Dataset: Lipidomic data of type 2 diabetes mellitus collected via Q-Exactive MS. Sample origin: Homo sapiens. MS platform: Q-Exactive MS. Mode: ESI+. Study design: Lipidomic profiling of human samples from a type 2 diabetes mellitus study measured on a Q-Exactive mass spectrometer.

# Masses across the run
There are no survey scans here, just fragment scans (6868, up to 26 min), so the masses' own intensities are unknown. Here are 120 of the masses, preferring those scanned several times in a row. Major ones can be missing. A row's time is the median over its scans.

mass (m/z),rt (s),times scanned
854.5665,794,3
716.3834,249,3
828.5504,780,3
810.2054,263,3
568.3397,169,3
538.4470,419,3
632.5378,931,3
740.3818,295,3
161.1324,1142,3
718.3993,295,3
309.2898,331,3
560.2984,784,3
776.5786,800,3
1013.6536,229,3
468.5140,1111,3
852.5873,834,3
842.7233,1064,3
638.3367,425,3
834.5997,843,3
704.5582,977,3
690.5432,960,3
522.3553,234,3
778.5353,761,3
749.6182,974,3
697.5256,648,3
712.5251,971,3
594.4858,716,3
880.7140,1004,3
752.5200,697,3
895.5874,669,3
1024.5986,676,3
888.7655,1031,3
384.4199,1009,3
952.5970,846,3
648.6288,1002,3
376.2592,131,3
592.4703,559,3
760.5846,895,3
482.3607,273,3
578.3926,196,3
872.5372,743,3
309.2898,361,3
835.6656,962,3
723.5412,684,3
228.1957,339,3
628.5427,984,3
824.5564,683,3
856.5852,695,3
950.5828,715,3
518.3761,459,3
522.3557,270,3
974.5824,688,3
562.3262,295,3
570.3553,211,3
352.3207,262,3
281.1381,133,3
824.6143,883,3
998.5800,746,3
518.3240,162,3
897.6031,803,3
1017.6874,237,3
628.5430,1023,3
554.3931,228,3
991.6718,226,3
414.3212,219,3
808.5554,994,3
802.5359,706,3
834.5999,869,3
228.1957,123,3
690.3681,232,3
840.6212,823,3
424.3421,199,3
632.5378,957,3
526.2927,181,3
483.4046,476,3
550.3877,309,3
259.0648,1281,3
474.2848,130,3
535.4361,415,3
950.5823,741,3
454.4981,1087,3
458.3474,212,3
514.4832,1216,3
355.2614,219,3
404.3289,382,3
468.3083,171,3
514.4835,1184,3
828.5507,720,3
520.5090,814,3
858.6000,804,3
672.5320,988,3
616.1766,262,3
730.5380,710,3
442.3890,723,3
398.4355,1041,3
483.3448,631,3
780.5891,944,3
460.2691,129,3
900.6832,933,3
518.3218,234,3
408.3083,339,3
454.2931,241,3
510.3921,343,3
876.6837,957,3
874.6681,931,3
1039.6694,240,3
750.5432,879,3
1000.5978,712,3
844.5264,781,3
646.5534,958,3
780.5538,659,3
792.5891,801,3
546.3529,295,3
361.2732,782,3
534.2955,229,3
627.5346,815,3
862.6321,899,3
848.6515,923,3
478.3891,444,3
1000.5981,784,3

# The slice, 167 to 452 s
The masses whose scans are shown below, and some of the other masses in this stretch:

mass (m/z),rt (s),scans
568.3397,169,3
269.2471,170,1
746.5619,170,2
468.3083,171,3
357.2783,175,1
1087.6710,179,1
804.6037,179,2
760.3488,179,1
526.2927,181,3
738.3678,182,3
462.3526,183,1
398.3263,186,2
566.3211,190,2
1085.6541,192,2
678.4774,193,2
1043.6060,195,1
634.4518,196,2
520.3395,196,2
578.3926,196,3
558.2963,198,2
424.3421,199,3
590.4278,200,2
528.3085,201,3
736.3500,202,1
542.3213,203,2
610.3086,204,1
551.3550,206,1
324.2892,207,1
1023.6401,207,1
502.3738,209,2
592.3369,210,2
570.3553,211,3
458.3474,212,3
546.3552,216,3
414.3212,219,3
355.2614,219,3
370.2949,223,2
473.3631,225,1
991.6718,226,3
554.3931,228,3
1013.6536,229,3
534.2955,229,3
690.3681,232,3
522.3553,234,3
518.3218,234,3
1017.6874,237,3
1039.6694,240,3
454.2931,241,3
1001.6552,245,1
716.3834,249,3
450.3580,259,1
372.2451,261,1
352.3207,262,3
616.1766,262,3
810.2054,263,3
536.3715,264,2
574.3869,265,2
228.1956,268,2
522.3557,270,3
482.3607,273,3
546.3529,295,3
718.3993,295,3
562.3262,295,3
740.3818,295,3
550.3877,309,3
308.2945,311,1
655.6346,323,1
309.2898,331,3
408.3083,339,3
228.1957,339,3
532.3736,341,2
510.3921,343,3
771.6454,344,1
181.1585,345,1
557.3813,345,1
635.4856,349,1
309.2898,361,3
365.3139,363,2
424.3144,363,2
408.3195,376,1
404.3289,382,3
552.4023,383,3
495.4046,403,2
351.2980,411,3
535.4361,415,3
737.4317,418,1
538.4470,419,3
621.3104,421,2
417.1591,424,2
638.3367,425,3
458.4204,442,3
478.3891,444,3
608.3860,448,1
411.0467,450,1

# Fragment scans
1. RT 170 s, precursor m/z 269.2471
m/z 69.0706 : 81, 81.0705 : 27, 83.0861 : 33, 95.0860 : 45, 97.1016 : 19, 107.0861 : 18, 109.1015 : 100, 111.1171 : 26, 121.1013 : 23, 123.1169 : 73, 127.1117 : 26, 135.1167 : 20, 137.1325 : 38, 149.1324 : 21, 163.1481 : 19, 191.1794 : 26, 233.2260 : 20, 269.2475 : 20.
C17H33O2+; most likely C17H32O2 as [M+H]+. No structure assigned. (p = 0.86).
Candidates for C17H32O2 [M+H]+, with the chance of each:
CC(O)CC1C(C)(O)CCC2C(C)(C)CCCC21C (0.16)
other (0.84)
Fragment ions:
69.0706 = C5H9+
81.0705 = C6H9+
83.0861 = C6H11+
95.0860 = C7H11+
97.1016 = C7H13+
107.0861 = C8H11+
109.1015 = C8H13+
111.1171 = C8H15+
121.1013 = C9H13+
123.1169 = C9H15+
127.1117 = C8H15O+
135.1167 = C10H15+
137.1325 = C10H17+
191.1794 = C14H23+
269.2475 = precursor

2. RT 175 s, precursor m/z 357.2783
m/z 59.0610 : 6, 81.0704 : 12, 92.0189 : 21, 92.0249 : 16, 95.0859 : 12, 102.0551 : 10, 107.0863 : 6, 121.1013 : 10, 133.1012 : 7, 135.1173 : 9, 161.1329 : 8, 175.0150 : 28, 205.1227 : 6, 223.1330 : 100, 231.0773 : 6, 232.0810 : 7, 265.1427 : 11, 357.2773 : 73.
Low-mass fragments fit 161.1329 C12H17+, 135.1173 C10H15+, 133.1012 C10H13+, 121.1013 C9H13+, 107.0863 C8H11+, 102.0551 C4H8NO2+, 95.0859 C7H11+, 92.0249 C4H2N3+, 81.0704 C6H9+, 59.0610 C2H7N2+.

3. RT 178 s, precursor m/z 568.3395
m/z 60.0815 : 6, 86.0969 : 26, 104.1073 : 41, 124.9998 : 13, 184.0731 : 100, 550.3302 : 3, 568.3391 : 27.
A weak lead: LPC 22:6, C30H50NO7P, [M+H]+. (p = 0.56).
Fragment ions:
60.0815 = C3H10N+
86.0969 = C5H12N+
104.1073 = C5H14NO+
124.9998 = C2H6O4P+
184.0731 = C5H15NO4P+
568.3391 = precursor

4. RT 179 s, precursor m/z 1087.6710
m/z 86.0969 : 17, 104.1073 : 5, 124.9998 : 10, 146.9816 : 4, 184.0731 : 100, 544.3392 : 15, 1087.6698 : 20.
Tentative composition C56H101N2O14P2+. A better scan would help confirm this. (p = 0.83).
Fragment ions:
86.0969 = C5H12N+
104.1073 = C5H14NO+
124.9998 = C2H6O4P+
184.0731 = C5H15NO4P+
1087.6698 = precursor

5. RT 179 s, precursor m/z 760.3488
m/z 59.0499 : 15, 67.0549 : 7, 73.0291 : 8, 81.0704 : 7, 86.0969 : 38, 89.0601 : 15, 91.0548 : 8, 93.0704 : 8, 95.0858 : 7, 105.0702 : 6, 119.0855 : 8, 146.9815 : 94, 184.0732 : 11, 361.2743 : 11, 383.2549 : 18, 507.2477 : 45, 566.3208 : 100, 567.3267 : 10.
Low-mass fragments fit 119.0855 C9H11+, 105.0702 C8H9+, 95.0858 C7H11+, 93.0704 C7H9+, 91.0548 C7H7+, 89.0601 C4H9O2+, 86.0969 C5H12N+, 81.0704 C6H9+, 73.0291 C3H5O2+, 67.0549 C5H7+, 59.0499 C3H7O+. Possible markers: 89.0601 (polyethylene glycol unit).

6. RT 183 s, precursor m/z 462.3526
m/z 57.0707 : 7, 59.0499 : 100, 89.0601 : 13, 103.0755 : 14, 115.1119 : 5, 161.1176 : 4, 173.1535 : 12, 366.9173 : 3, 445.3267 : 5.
Low-mass fragments fit 115.1119 C7H15O+, 103.0755 C5H11O2+, 89.0601 C4H9O2+, 59.0499 C3H7O+. Formula candidates: C23H48N3O6+ 0.18.

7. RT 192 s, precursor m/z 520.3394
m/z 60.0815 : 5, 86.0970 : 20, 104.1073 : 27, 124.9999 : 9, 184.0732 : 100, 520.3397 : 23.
LPC 18:2, C26H50NO7P, [M+H]+; lysophosphatidylcholine by its class-specific fragments.
Fragment ions:
60.0815 = C3H10N+
86.0970 = C5H12N+
104.1073 = C5H14NO+
124.9999 = C2H6O4P+
184.0732 = C5H15NO4P+
520.3397 = precursor

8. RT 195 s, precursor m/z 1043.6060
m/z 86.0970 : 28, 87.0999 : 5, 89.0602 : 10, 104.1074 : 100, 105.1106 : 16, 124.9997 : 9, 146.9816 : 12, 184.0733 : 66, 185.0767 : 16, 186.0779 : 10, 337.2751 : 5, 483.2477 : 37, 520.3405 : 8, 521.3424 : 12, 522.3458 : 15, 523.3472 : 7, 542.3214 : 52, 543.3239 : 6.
Low-mass fragments fit 104.1074 C5H14NO+, 89.0602 C4H9O2+, 86.0970 C5H12N+. Possible markers: 104.1074 (choline).

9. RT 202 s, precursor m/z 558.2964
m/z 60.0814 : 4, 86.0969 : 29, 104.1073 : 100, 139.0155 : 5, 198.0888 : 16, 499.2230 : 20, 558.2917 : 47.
Appears at about the same time as scan 7, and the two masses fit one molecule, C26H50NO7P, as [M+H]+ there and [M+K]+ here. Without that clue: Low-mass fragments fit 104.1073 C5H14NO+, 86.0969 C5H12N+. Possible markers: 104.1073 (choline). Formula candidates: C33H40N3O5+ 0.34.

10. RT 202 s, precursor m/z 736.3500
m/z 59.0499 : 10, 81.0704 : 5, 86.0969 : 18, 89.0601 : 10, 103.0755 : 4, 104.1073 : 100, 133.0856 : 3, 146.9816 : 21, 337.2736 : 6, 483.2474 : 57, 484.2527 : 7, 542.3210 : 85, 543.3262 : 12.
Low-mass fragments fit 104.1073 C5H14NO+, 89.0601 C4H9O2+, 86.0969 C5H12N+. Possible markers: 104.1073 (choline).

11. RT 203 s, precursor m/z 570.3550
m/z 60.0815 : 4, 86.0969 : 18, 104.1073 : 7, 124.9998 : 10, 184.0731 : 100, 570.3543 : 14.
lysophosphatidylcholine; LPC 22:5; C30H52NO7P; [M+H]+. The chain is known only by its carbons and double bonds.
Fragment ions:
60.0815 = C3H10N+
86.0969 = C5H12N+
104.1073 = C5H14NO+
124.9998 = C2H6O4P+
184.0731 = C5H15NO4P+
570.3543 = precursor

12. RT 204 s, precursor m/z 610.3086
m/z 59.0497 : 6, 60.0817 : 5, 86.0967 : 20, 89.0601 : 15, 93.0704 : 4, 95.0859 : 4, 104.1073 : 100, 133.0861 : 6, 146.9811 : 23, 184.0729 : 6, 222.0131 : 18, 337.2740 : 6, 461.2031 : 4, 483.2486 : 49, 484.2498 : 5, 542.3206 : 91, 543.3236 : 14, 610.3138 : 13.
Low-mass fragments fit 133.0861 C6H13O3+, 104.1073 C5H14NO+, 89.0601 C4H9O2+, 86.0967 C5H12N+, 59.0497 C3H7O+. Possible markers: 104.1073 (choline).

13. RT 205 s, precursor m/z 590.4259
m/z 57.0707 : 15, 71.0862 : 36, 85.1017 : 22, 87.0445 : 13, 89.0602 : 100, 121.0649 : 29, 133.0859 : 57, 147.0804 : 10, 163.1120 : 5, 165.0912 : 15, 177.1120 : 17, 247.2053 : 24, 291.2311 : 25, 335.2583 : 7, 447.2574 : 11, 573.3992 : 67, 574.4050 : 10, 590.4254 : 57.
Tentatively CCCCCCCCCc1ccc(OCCOCCOCCOCCOCCOCCOCCOCCO)cc1 or a related isomer (C31H56O9, [M+NH4]+). (p = 0.52).
Candidates for C31H56O9 [M+NH4]+, with the chance of each:
CCCCCCCCCc1ccc(OCCOCCOCCOCCOCCOCCOCCOCCO)cc1 (0.42)
CCCCCCC(C)(C)c1ccc(OCCOCCOCCOCCOCCOCCOCCOCCO)cc1 (0.07)
CCC(C)CCC(CC)c1ccc(OCCOCCOCCOCCOCCOCCOCCOCCO)cc1 (0.03)
other (0.48)
Fragment ions:
57.0707 = C4H9+
71.0862 = C5H11+
85.1017 = C6H13+
87.0445 = C4H7O2+
121.0649 = C8H9O+
147.0804 = C10H11O+
163.1120 = C11H15O+
165.0912 = C10H13O2+
590.4254 = precursor

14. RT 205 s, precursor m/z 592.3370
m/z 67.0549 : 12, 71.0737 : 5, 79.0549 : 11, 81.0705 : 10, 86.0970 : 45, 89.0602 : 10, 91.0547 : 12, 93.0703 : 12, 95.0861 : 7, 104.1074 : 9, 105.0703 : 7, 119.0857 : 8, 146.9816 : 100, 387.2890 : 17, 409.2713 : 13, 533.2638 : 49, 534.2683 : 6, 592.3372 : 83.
Appears at about the same time as scan 11, and the two masses fit one molecule, C30H52NO7P, as [M+H]+ there and [M+Na]+ here. Likely the lipid LPC 22:5 (C30H52NO7P, [M+Na]+). A better scan would help confirm this. (p = 0.76).
Fragment ions:
67.0549 = C5H7+
79.0549 = C6H7+
81.0705 = C6H9+
86.0970 = C5H12N+
91.0547 = C7H7+
93.0703 = C7H9+
95.0861 = C7H11+
104.1074 = C5H14NO+
105.0703 = C8H9+
119.0857 = C9H11+
146.9816 = C2H5NaO4P+
387.2890 = C23H40NaO3+
533.2638 = C27H43NaO7P+ (loss of C3H9N)
592.3372 = precursor

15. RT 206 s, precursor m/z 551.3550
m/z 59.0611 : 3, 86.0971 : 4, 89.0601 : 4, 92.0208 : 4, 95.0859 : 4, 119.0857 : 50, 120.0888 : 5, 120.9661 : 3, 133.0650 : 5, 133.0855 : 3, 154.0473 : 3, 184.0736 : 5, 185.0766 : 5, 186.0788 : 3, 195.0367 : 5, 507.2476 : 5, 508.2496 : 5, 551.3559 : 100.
Tentative composition C29H52NaO8+. Another ion of the same compound would help confirm this. (p = 0.72).
Fragment ions:
95.0859 = C7H11+
119.0857 = C9H11+
133.0650 = C9H9O+
551.3559 = precursor

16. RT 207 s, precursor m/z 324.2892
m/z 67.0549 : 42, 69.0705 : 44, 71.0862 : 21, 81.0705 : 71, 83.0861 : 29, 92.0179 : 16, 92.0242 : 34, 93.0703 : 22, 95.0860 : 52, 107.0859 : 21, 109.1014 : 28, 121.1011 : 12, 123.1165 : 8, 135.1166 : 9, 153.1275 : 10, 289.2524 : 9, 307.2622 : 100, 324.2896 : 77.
Composition C20H38NO2+; not identified further. (p = 1.00).
Fragment ions:
67.0549 = C5H7+
69.0705 = C5H9+
71.0862 = C5H11+
81.0705 = C6H9+
83.0861 = C6H11+
93.0703 = C7H9+
95.0860 = C7H11+
107.0859 = C8H11+
109.1014 = C8H13+
121.1011 = C9H13+
123.1165 = C9H15+
135.1166 = C10H15+
153.1275 = C10H17O+
324.2896 = precursor

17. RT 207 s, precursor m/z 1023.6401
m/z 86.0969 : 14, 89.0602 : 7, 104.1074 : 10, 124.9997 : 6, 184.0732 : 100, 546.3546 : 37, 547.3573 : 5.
Low-mass fragments fit 104.1074 C5H14NO+, 89.0602 C4H9O2+, 86.0969 C5H12N+.

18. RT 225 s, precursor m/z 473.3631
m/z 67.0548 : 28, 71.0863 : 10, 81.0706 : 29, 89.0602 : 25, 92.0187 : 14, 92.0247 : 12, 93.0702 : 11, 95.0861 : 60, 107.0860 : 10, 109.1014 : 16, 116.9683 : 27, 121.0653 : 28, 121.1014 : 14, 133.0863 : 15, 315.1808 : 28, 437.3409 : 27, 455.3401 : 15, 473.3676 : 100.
Low-mass fragments fit 133.0863 C6H13O3+, 121.1014 C9H13+, 121.0653 C8H9O+, 109.1014 C8H13+, 107.0860 C8H11+, 95.0861 C7H11+, 93.0702 C7H9+, 92.0247 C4H2N3+, 89.0602 C4H9O2+, 81.0706 C6H9+, 67.0548 C5H7+. Possible markers: 133.0863 (polyethylene glycol unit), 89.0602 (polyethylene glycol unit).

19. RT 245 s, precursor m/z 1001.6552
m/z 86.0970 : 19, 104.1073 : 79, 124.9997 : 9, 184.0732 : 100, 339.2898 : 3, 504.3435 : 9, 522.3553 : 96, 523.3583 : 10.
Low-mass fragments fit 104.1073 C5H14NO+, 86.0970 C5H12N+. Possible markers: 104.1073 (choline).

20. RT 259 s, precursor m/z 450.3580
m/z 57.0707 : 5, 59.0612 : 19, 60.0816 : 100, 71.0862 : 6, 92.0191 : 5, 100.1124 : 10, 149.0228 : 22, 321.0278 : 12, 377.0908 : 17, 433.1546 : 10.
Tentative composition C27H48NO4+. This spectrum alone may not be enough to confirm it. (p = 0.64).
Fragment ions:
57.0707 = C4H9+
71.0862 = C5H11+
149.0228 = C8H5O3+

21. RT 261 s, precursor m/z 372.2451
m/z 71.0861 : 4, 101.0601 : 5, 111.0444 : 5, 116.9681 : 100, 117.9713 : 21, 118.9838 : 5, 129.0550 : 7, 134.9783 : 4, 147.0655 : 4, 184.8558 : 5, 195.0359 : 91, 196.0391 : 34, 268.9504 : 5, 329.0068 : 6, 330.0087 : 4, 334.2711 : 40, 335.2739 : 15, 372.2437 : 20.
Low-mass fragments fit 129.0550 C6H9O3+, 101.0601 C5H9O2+.

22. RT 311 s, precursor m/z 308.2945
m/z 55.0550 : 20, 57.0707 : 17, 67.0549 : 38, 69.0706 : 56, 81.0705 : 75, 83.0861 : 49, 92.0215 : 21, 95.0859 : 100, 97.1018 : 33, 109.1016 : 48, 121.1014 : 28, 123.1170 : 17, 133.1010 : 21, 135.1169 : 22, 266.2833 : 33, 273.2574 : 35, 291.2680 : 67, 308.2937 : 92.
Neutral losses: NH3 to 291.2680, H2O + NH3 to 273.2574. Low-mass fragments fit 135.1169 C10H15+, 123.1170 C9H15+, 121.1014 C9H13+, 109.1016 C8H13+, 97.1018 C7H13+, 95.0859 C7H11+, 83.0861 C6H11+, 81.0705 C6H9+, 69.0706 C5H9+, 67.0549 C5H7+.

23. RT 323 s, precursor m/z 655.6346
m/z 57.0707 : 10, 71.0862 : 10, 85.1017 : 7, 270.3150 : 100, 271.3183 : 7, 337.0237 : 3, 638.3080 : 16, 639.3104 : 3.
Low-mass fragments fit 85.1017 C6H13+, 71.0862 C5H11+.

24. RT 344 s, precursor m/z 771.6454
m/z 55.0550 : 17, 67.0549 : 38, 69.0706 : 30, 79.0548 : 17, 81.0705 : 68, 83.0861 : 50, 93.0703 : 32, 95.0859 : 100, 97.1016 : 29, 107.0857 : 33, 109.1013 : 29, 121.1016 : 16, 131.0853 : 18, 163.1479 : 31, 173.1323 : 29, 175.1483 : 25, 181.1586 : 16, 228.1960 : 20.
Low-mass fragments fit 121.1016 C9H13+, 109.1013 C8H13+, 107.0857 C8H11+, 97.1016 C7H13+, 95.0859 C7H11+, 93.0703 C7H9+, 83.0861 C6H11+, 81.0705 C6H9+, 79.0548 C6H7+, 69.0706 C5H9+, 67.0549 C5H7+.

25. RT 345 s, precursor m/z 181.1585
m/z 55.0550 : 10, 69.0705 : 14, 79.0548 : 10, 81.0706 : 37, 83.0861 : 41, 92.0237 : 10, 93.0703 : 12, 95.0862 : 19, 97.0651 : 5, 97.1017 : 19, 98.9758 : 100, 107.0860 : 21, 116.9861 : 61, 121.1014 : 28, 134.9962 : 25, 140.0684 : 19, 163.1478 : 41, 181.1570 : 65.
Neutral losses: H2O to 163.1478. Low-mass fragments fit 121.1014 C9H13+, 107.0860 C8H11+, 97.1017 C7H13+, 97.0651 C6H9O+, 95.0862 C7H11+, 93.0703 C7H9+, 83.0861 C6H11+, 81.0706 C6H9+, 79.0548 C6H7+, 69.0705 C5H9+, 55.0550 C4H7+.

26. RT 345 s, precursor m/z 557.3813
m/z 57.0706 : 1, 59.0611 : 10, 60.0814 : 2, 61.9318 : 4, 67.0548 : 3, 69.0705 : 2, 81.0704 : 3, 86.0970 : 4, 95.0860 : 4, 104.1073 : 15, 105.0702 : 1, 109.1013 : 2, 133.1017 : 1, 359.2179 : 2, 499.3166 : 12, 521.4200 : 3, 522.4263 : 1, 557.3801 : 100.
Low-mass fragments fit 133.1017 C10H13+, 109.1013 C8H13+, 105.0702 C8H9+, 104.1073 C5H14NO+, 95.0860 C7H11+, 86.0970 C5H12N+, 81.0704 C6H9+, 69.0705 C5H9+, 67.0548 C5H7+, 60.0814 C3H10N+, 59.0611 C2H7N2+, 57.0706 C4H9+. Possible markers: 104.1073 (choline), 86.0970 (leucine or isoleucine immonium).

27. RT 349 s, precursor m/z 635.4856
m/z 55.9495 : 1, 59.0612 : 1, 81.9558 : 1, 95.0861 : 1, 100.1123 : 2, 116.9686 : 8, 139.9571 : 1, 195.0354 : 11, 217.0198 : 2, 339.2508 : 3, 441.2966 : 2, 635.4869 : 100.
Low-mass fragments fit 100.1123 C6H14N+, 95.0861 C7H11+.

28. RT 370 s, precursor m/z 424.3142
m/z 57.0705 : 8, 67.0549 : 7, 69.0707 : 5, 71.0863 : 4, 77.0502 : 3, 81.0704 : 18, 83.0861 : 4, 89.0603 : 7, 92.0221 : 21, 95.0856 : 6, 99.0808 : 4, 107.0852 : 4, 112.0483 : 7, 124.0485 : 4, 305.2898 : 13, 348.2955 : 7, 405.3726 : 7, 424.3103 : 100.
Low-mass fragments fit 99.0808 C6H11O+, 95.0856 C7H11+, 89.0603 C4H9O2+, 83.0861 C6H11+, 81.0704 C6H9+, 71.0863 C5H11+, 67.0549 C5H7+, 57.0705 C4H9+. Possible markers: 89.0603 (polyethylene glycol unit).

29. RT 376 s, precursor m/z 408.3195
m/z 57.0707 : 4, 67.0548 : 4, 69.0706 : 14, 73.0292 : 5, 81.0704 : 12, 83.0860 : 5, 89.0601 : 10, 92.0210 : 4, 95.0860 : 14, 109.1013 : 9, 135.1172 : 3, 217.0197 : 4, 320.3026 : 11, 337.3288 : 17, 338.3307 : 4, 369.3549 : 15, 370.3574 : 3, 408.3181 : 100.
Low-mass fragments fit 135.1172 C10H15+, 109.1013 C8H13+, 95.0860 C7H11+, 89.0601 C4H9O2+, 83.0860 C6H11+, 81.0704 C6H9+, 73.0292 C3H5O2+, 69.0706 C5H9+, 67.0548 C5H7+. Possible markers: 89.0601 (polyethylene glycol unit).

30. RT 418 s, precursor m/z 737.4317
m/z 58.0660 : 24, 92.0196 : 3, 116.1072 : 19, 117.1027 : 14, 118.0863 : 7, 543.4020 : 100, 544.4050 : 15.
Low-mass fragments fit 118.0863 C5H12NO2+, 117.1027 C5H13N2O+, 116.1072 C6H14NO+.

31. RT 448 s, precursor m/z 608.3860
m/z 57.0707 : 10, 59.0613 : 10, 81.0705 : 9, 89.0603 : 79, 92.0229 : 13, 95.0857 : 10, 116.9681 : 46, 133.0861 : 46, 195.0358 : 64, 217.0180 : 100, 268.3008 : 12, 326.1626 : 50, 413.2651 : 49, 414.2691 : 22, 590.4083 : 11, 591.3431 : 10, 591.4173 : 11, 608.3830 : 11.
Composition C26H58NO14+; not identified further.

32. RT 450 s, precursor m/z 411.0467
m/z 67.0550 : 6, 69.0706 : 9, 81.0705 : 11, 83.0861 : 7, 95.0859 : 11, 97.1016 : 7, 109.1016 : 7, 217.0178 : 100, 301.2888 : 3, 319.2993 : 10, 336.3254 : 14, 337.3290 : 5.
Low-mass fragments fit 109.1016 C8H13+, 97.1016 C7H13+, 95.0859 C7H11+, 83.0861 C6H11+, 81.0705 C6H9+, 69.0706 C5H9+, 67.0550 C5H7+. Formula candidates: C11H17N4O9P2+ 0.43.

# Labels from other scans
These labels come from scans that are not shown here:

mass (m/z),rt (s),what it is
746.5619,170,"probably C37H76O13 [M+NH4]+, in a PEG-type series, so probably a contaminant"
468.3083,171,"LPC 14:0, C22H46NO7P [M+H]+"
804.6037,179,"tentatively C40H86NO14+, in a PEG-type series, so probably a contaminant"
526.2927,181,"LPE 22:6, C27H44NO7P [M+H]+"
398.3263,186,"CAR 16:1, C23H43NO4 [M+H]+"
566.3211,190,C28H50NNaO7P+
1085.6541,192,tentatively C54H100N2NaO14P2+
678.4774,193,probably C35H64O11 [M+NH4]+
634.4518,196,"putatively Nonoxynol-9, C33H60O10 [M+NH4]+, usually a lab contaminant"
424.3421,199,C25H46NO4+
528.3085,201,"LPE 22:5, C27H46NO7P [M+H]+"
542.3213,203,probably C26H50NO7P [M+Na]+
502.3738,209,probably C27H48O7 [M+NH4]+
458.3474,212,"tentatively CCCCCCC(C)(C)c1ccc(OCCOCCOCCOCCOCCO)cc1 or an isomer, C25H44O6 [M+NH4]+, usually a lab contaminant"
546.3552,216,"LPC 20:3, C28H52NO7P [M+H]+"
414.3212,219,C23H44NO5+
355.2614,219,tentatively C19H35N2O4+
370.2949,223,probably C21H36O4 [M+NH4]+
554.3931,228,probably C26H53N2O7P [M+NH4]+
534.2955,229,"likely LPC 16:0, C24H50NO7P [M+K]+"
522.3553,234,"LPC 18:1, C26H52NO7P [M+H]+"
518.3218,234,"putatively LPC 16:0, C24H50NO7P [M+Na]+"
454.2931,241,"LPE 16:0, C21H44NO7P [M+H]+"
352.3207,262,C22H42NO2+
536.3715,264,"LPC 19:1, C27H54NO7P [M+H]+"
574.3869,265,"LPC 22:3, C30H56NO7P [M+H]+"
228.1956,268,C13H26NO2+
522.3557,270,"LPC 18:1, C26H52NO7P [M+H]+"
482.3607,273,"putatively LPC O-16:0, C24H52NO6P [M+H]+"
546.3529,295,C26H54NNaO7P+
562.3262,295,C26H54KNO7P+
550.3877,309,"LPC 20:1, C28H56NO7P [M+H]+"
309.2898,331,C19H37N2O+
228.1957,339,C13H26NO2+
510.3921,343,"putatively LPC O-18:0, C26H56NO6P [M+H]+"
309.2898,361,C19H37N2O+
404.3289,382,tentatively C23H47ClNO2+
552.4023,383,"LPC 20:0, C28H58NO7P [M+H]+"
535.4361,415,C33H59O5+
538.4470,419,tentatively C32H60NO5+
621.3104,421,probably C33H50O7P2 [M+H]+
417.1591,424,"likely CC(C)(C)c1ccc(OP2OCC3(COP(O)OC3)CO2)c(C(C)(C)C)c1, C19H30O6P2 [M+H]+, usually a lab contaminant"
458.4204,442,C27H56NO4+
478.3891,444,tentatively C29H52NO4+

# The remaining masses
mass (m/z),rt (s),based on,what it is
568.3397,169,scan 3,"tentatively LPC 22:6, C30H50NO7P [M+H]+"
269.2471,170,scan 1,probably C17H32O2 [M+H]+
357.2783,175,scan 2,unknown
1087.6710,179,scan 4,tentatively C56H101N2O14P2+
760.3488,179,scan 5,unknown
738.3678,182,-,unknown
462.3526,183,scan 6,unknown
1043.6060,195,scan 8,unknown
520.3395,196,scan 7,"LPC 18:2, C26H50NO7P [M+H]+"
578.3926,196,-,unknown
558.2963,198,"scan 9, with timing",probably [M+K]+ of the molecule that gives 520.3395 (LPC 18:2)
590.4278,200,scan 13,"tentatively CCCCCCCCCc1ccc(OCCOCCOCCOCCOCCOCCOCCOCCO)cc1 or an isomer, C31H56O9 [M+NH4]+, usually a lab contaminant"
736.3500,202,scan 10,unknown
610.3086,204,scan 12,unknown
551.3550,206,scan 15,tentatively C29H52NaO8+
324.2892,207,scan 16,C20H38NO2+
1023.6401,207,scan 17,unknown
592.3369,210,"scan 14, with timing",probably [M+Na]+ of the molecule that gives 570.3553 (LPC 22:5)
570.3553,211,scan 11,"LPC 22:5, C30H52NO7P [M+H]+"
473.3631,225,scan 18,unknown
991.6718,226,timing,probably [2M+H]+ of the molecule that gives 534.2955 (likely LPC 16:0)
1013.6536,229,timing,probably [2M+Na]+ of the molecule that gives 534.2955 (likely LPC 16:0)
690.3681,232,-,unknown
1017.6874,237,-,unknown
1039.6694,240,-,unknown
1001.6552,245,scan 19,unknown
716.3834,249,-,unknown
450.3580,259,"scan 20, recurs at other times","tentatively C27H48NO4+ (perhaps background, or a peak's tail)"
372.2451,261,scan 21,unknown
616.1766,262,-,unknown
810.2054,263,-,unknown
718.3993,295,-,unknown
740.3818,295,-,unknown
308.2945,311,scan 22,unknown
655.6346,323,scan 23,unknown
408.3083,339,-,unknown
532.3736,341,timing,probably [M+Na]+ of the molecule that gives 510.3921 (putatively LPC O-18:0)
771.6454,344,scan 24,unknown
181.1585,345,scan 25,unknown
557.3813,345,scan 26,unknown
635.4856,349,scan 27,unknown
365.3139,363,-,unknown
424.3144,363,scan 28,unknown
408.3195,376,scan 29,unknown
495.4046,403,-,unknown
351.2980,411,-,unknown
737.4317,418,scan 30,unknown
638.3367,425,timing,probably [M+NH4]+ of the molecule that gives 621.3104 (C33H50O7P2)
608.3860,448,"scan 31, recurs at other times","probably C26H58NO14+ (perhaps background, or a peak's tail)"
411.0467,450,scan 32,unknown

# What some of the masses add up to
- At 196 s, 2 masses probably come from one molecule, LPC 18:2 (C26H50NO7P): 520.3395 [M+H]+ and 558.2963 [M+K]+.
- At 211 s, 2 masses probably come from one molecule, LPC 22:5 (C30H52NO7P): 570.3553 [M+H]+ and 592.3369 [M+Na]+.
- At 229 s, 3 masses probably come from one molecule, likely LPC 16:0 (C24H50NO7P): 534.2955 [M+K]+, 991.6718 [2M+H]+ and 1013.6536 [2M+Na]+.
- At 343 s, 2 masses probably come from one molecule, putatively LPC O-18:0 (C26H56NO6P): 510.3921 [M+H]+ and 532.3736 [M+Na]+.
- At 421 s, 2 masses probably come from one molecule, C33H50O7P2: 621.3104 [M+H]+ and 638.3367 [M+NH4]+.